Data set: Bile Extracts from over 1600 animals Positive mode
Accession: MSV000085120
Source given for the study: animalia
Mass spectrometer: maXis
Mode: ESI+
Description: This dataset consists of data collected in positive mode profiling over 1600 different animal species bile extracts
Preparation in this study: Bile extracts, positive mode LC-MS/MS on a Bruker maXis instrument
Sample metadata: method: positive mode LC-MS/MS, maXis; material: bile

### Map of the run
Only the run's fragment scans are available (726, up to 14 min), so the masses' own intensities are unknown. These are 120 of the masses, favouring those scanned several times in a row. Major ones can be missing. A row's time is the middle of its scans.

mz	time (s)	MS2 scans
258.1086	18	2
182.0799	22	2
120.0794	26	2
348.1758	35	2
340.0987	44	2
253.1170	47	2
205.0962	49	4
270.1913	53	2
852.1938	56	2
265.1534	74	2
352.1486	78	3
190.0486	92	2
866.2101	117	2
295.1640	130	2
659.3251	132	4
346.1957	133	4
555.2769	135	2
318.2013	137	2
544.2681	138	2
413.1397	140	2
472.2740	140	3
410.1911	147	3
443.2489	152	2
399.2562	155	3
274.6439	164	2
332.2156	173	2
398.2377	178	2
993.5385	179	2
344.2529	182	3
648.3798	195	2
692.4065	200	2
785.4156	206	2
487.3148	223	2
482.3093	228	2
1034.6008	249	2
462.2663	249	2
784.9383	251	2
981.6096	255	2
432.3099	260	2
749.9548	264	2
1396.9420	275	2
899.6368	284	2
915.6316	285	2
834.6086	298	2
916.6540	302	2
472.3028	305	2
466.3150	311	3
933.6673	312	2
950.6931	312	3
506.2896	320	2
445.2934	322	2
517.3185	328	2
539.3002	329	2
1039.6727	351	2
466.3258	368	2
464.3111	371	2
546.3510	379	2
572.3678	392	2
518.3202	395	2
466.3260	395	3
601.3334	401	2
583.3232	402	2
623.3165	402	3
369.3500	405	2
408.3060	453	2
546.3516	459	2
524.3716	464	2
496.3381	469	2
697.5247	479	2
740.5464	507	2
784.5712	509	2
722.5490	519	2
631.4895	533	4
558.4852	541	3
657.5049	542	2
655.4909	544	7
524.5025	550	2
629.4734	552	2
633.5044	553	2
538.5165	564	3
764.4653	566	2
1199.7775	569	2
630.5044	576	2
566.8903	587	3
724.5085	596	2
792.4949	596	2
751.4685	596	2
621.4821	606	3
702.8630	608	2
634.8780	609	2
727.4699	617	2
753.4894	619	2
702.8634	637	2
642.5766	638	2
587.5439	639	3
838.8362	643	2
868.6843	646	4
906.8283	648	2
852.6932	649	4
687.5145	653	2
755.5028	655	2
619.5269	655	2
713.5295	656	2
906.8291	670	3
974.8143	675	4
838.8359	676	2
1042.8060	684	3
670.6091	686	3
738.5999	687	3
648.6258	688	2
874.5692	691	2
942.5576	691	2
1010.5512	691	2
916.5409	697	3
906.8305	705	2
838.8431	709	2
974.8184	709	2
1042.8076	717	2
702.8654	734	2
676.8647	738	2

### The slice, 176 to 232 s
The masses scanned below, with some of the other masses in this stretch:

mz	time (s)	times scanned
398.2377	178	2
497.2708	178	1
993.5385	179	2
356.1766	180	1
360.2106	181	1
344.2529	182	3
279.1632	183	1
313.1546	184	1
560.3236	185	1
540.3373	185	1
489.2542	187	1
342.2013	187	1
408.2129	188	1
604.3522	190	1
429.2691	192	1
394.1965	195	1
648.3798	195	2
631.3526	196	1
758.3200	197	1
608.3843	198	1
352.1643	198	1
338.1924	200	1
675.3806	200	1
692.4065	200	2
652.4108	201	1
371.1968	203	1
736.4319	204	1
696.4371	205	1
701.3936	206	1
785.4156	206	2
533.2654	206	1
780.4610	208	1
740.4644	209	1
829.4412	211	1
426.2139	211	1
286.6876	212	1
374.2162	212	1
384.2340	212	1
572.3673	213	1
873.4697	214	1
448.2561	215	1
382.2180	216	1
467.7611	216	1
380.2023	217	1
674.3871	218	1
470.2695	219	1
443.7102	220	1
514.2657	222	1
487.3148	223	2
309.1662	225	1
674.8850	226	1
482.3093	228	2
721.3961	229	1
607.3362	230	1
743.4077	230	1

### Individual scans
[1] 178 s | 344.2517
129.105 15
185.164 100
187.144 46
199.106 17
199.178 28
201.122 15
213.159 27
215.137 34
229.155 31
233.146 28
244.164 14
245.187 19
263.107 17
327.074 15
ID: Best ion formula, uncertain: C17H34N3O4+. This scan alone may not settle the call. (p = 0.64).
Peak formulas, by exact mass:
  244.164 C11H22N3O3+ loss of C6H12O
  229.155 C11H21N2O3+ loss of C6H13NO
  215.137 C10H19N2O3+ loss of C7H15NO
  213.159 C11H21N2O2+ loss of C6H13NO2
  201.122 C9H17N2O3+ loss of C8H17NO
  199.178 C11H23N2O+ loss of C6H11NO3
  199.106 C9H15N2O3+ loss of C8H19NO
  187.144 C9H19N2O2+ loss of C8H15NO2
  185.164 C10H21N2O+ loss of C7H13NO3
Possible structures for C17H33N3O4 [M+H]+ (probability):
  Leu-Val-Ile, CCC(C)C(NC(=O)C(NC(=O)C(N)CC(C)C)C(C)C)C(=O)O, p=8%
  Ile-Val-Ile, CCC(C)C(N)C(=O)NC(C(=O)NC(C(=O)O)C(C)CC)C(C)C, p=6%
  Ile-Val-Leu, CCC(C)C(N)C(=O)NC(C(=O)NC(CC(C)C)C(=O)O)C(C)C, p=5%
  Leu-Val-Leu, CC(C)CC(N)C(=O)NC(C(=O)NC(CC(C)C)C(=O)O)C(C)C, p=4%
  Val-Ile-Ile, CCC(C)C(NC(=O)C(NC(=O)C(N)C(C)C)C(C)CC)C(=O)O, p=3%
  other, p=74%

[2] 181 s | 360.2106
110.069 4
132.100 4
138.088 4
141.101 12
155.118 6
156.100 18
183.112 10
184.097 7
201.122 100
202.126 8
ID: Likely formula C16H29N3O6 ([M+H]+, ion C16H30N3O6+). (p = 0.96). Likely class: Polypeptides.
Peak formulas, by exact mass:
  201.122 C9H17N2O3+ loss of C7H13NO3
  184.097 C9H14NO3+ loss of C7H16N2O3
  183.112 C9H15N2O2+ loss of C7H15NO4
  156.100 C8H14NO2+
  155.118 C8H15N2O+
  141.101 C7H13N2O+
  132.100 C6H14NO2+
Possible structures for C16H29N3O6 [M+H]+ (probability):
  Asp-Ile-Ile, CCC(C)C(NC(=O)C(NC(=O)C(N)CC(=O)O)C(C)CC)C(=O)O, p=11%
  Asp-Leu-Ile, CCC(C)C(NC(=O)C(CC(C)C)NC(=O)C(N)CC(=O)O)C(=O)O, p=8%
  Asp-Leu-Leu, CC(C)CC(NC(=O)C(CC(C)C)NC(=O)C(N)CC(=O)O)C(=O)O, p=7%
  Asp-Ile-Leu, CCC(C)C(NC(=O)C(N)CC(=O)O)C(=O)NC(CC(C)C)C(=O)O, p=7%
  other, p=67%

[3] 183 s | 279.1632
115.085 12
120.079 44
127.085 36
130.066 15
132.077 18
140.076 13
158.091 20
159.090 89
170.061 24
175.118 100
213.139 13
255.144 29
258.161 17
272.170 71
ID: Fragments with one fitting formula: 115.085 C5H11N2O+.

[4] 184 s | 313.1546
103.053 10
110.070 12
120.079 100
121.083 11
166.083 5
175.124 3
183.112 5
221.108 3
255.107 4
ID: [M+H]+ of C18H20N2O3; probably Phe-Phe, NC(Cc1ccccc1)C(=O)NC(Cc1ccccc1)C(=O)O or a near isomer. (p = 0.80). Likely class: Carboxylic acids and derivatives.
Peak formulas, by exact mass:
  183.112 C9H15N2O2+ loss of C9H6O
  120.079 C8H10N+ loss of C10H11NO3
  103.053 C8H7+

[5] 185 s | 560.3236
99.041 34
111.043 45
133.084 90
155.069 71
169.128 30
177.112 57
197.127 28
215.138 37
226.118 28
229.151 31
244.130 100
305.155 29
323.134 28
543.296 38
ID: Precursor loses NH3 to 543.296.

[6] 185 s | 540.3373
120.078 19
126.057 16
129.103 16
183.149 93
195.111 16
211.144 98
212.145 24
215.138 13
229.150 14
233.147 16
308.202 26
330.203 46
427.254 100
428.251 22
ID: Likely formula C26H45N5O7 ([M+H]+, ion C26H46N5O7+). (p = 0.78).
Peak formulas, by exact mass:
  330.203 C20H28NO3+
  215.138 C10H19N2O3+
  211.144 C11H19N2O2+
  183.149 C10H19N2O+
Possible structures for C26H45N5O7 [M+H]+ (probability):
  CCC(C)C(N)C(=O)N1CCCC1C(=O)N1CCCC1C(=O)NC(CC(C)C)C(=O)NC(C(=O)O)C(C)O, p=19%
  CCC(C)C(N)C(=O)N1CCCC1C(=O)N1CCCC1C(=O)NC(C(=O)NC(C(=O)O)C(C)O)C(C)CC (in silico), p=12%
  other, p=69%

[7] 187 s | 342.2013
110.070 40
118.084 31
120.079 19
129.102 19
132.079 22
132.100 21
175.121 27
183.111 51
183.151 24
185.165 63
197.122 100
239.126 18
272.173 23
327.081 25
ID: Best ion formula, uncertain: C16H28N3O5+. (p = 0.54).
Peak formulas, by exact mass:
  239.126 C13H19O4+ loss of C3H9N3O
  185.165 C10H21N2O+ loss of C6H7NO4
  183.111 C9H15N2O2+ loss of C7H13NO3
  175.121 C11H15N2+ loss of C5H13NO5
  132.100 C6H14NO2+
  132.079 C9H10N+
  129.102 C6H13N2O+
  120.079 C8H10N+
  110.070 C5H8N3+

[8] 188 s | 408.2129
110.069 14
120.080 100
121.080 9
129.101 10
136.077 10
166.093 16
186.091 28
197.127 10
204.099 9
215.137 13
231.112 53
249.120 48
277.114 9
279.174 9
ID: Likely formula C20H29N3O6 ([M+H]+, ion C20H30N3O6+). (p = 0.94). Likely class: Polypeptides.
Peak formulas, by exact mass:
  249.120 C13H17N2O3+ loss of C7H13NO3
  231.112 C13H15N2O2+ loss of C7H15NO4
  215.137 C10H19N2O3+ loss of C10H11NO3
  197.127 C10H17N2O2+
  186.091 C12H12NO+
  129.101 C6H13N2O+
  120.080 C8H10N+
Possible structures for C20H29N3O6 [M+H]+ (probability):
  Glu-Phe-Leu, CC(C)CC(NC(=O)C(Cc1ccccc1)NC(=O)C(N)CCC(=O)O)C(=O)O, p=46%
  Glu-Phe-Ile, CCC(C)C(NC(=O)C(Cc1ccccc1)NC(=O)C(N)CCC(=O)O)C(=O)O, p=13%
  other, p=41%

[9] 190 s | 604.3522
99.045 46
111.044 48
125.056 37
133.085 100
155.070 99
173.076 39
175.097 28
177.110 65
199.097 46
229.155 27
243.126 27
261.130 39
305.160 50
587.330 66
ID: Best ion formula, uncertain: C26H54NO14+. (p = 0.78).
Peak formulas, by exact mass:
  305.160 C14H25O7+
  261.130 C12H21O6+
  177.110 C8H17O4+
  155.070 C8H11O3+
  133.085 C6H13O3+
  111.044 C6H7O2+

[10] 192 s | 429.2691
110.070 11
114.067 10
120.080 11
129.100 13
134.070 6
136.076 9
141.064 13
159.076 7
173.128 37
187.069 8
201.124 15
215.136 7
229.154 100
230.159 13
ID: Best ion formula, uncertain: C20H37N4O6+. (p = 0.83).
Peak formulas, by exact mass:
  229.154 C11H21N2O3+
  187.069 C7H11N2O4+
  173.128 C8H17N2O2+
  159.076 C6H11N2O3+
  141.064 C6H9N2O2+
  136.076 C8H10NO+
  134.070 C7H8N3+
  129.100 C6H13N2O+
  120.080 C8H10N+
  110.070 C5H8N3+

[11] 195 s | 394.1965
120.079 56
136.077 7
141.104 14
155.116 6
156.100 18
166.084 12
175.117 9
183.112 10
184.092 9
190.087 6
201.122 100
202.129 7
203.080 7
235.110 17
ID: [M+H]+ of C19H27N3O6; a weak lead is Leu-Phe-Asp, CC(C)CC(N)C(=O)NC(Cc1ccccc1)C(=O)NC(CC(=O)O)C(=O)O or something close to it. (p = 0.52).
Peak formulas, by exact mass:
  235.110 C17H15O+
  203.080 C11H11N2O2+ loss of C8H17NO4
  201.122 C9H17N2O3+ loss of C10H11NO3
  184.092 C4H14N3O5+
  183.112 C9H15N2O2+
  166.084 C9H12NO2+
  120.079 C8H10N+

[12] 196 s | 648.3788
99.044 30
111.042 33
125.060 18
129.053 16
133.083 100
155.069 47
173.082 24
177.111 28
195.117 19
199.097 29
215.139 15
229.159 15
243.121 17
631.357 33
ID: Best ion formula, uncertain: C28H58NO15+. (p = 0.78).
Peak formulas, by exact mass:
  243.121 C12H19O5+
  229.159 C16H21O+
  195.117 C15H15+
  177.111 C8H17O4+
  155.069 C8H11O3+
  129.053 C6H9O3+
  125.060 C7H9O2+
  111.042 C6H7O2+
  99.044 C5H7O2+

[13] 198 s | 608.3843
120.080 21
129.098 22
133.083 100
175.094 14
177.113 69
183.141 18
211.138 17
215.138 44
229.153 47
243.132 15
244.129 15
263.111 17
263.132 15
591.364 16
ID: The ion is C26H58NO14+. This scan alone may not settle the call. Much of the strong signal is not assigned to this ion.

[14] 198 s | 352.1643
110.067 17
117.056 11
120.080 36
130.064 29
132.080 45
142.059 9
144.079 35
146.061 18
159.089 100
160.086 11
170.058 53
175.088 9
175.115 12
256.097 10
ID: Tentative: Trp-Phe (C20H21N3O3, [M+H]+), NC(Cc1c[nH]c2ccccc12)C(=O)NC(Cc1ccccc1)C(=O)O, or a close isomer.
Peak formulas, by exact mass:
  170.058 C11H8NO+ loss of C9H14N2O2
  144.079 C10H10N+
  142.059 C5H8N3O2+
  132.080 C9H10N+
  130.064 C9H8N+
  120.080 C8H10N+

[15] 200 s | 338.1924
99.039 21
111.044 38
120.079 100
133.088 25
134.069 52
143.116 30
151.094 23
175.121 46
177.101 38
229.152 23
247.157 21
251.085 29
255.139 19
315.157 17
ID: Not annotated.

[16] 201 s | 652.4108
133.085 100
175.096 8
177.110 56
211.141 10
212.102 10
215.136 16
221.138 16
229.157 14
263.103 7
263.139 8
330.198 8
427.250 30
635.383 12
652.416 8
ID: [M+NH4]+ of C28H58O15, probably HO-PEG14-OH, OCCOCCOCCOCCOCCOCCOCCOCCOCCOCCOCCOCCOCCOCCO. (p = 0.85). Likely class: Organooxygen compounds.
Peak formulas, by exact mass:
  652.416 precursor
  635.383 C28H59O15+ loss of NH3
  229.157 C16H21O+
  221.138 C10H21O5+ (piece *CCOCCOCCOCCOCCO)
  177.110 C8H17O4+ (piece *CCOCCOCCOCCO)
  175.096 C8H15O4+
  133.085 C6H13O3+ (piece *CCOCCOCCO)
Possible structures for C28H58O15 [M+NH4]+ (probability):
  HO-PEG14-OH, OCCOCCOCCOCCOCCOCCOCCOCCOCCOCCOCCOCCOCCOCCO, p=85%
  other, p=15%

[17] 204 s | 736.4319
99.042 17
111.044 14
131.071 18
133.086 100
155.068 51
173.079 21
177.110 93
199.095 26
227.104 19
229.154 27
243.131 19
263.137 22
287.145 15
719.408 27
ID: Best ion formula, uncertain: C32H66NO17+. (p = 0.57).
Peak formulas, by exact mass:
  719.408 C32H63O17+ loss of NH3
  227.104 C15H15O2+
  199.095 C10H15O4+
  177.110 C8H17O4+
  173.079 C8H13O4+
  155.068 C8H11O3+
  133.086 C6H13O3+
  111.044 C6H7O2+
  99.042 C5H7O2+

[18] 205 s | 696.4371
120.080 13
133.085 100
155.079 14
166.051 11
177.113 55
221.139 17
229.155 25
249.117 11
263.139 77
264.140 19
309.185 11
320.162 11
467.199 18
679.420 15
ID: The ion is C30H66NO16+. This scan alone may not settle the call. (p = 0.91).
Peak formulas, by exact mass:
  320.162 C21H22NO2+
  309.185 C21H25O2+
  133.085 C6H13O3+

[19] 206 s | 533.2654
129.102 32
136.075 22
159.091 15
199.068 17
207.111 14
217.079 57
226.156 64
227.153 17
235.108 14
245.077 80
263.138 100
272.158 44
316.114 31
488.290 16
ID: Fragments with one fitting formula: 129.102 C6H13N2O+.

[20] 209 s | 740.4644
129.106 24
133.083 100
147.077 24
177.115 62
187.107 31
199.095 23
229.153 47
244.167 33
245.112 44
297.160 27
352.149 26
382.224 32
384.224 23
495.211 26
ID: Best ion formula, uncertain: C32H70NO17+. This scan alone may not settle the call.

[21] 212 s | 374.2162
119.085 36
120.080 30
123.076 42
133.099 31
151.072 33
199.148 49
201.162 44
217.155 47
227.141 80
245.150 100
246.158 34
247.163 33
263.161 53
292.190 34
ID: Best ion formula, uncertain: C18H32NO7+. This spectrum alone may not be enough to confirm it. (p = 0.55).
Peak formulas, by exact mass:
  292.190 C17H26NO3+
  263.161 C16H23O3+
  227.141 C16H19O+
  201.162 C15H21+
  199.148 C15H19+
  133.099 C10H13+
  119.085 C9H11+

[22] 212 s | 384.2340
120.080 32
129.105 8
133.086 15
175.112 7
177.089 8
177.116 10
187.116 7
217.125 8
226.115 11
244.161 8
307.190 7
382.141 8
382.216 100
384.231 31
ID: Not annotated.

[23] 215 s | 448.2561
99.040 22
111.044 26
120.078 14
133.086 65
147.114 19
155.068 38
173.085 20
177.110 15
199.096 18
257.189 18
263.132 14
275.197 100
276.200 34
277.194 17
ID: Not annotated.

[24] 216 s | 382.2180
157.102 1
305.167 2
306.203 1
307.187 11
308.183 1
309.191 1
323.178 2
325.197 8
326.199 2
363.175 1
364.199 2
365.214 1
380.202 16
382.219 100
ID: Precursor loses C2H5NO2 to 307.187. Fragments with one fitting formula: 157.102 C12H13+.

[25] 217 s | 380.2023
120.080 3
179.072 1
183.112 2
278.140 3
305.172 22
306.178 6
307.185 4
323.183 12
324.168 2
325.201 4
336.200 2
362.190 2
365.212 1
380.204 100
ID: Precursor loses H2O to 362.190, C2H5NO2 to 305.172. Fragments with one fitting formula: 120.080 C8H10N+. Ranked ion formulas (unconfirmed): C18H31NNaO6+ 0.11.

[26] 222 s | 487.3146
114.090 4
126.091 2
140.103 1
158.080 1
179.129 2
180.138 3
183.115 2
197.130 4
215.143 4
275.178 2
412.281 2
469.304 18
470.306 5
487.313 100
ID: Precursor loses H2O to 469.304.

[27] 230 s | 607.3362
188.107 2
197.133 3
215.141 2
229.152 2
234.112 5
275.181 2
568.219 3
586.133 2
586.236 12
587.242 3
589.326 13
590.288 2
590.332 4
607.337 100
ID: Precursor loses H2O to 589.326.

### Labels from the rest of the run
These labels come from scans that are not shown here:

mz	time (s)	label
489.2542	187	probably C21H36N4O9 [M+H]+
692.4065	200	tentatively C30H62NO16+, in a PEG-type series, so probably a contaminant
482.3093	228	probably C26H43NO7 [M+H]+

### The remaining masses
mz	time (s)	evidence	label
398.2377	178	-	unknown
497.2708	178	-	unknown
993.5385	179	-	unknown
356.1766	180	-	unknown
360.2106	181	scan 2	probably C16H29N3O6 [M+H]+
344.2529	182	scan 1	tentatively C17H34N3O4+
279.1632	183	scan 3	unknown
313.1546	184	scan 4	likely Phe-Phe or an isomer, C18H20N2O3 [M+H]+
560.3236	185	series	likely an ethoxylated polymer, one of a series 44.026 Da apart in neutral mass
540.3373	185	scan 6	probably C26H45N5O7 [M+H]+
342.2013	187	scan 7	tentatively C16H28N3O5+
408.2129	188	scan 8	probably C20H29N3O6 [M+H]+
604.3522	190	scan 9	tentatively C26H54NO14+, in a PEG-type series, so probably a contaminant
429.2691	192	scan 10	tentatively C20H37N4O6+
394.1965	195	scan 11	tentatively Leu-Phe-Asp or an isomer, C19H27N3O6 [M+H]+
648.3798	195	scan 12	tentatively C28H58NO15+, in a PEG-type series, so probably a contaminant
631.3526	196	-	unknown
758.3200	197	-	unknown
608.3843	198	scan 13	probably C26H58NO14+ (the spectrum may be mixed)
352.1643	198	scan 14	tentatively Trp-Phe or an isomer, C20H21N3O3 [M+H]+
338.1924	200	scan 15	unknown
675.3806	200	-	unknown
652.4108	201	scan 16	likely HO-PEG14-OH, C28H58O15 [M+NH4]+, usually a lab contaminant
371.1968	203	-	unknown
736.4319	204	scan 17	tentatively C32H66NO17+, in a PEG-type series, so probably a contaminant
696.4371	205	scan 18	probably C30H66NO16+
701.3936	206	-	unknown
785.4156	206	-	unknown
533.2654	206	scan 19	unknown
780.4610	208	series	likely an ethoxylated polymer, one of a series 44.026 Da apart in neutral mass
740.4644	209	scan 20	tentatively C32H70NO17+
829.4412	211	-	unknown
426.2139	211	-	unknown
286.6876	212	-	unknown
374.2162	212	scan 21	tentatively C18H32NO7+
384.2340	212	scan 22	unknown
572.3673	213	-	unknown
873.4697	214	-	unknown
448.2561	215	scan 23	unknown
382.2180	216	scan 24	unknown
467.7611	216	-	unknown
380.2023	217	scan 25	unknown
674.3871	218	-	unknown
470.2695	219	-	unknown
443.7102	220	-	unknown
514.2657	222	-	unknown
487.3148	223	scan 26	unknown
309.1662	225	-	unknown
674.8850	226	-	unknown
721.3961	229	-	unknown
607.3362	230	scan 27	unknown
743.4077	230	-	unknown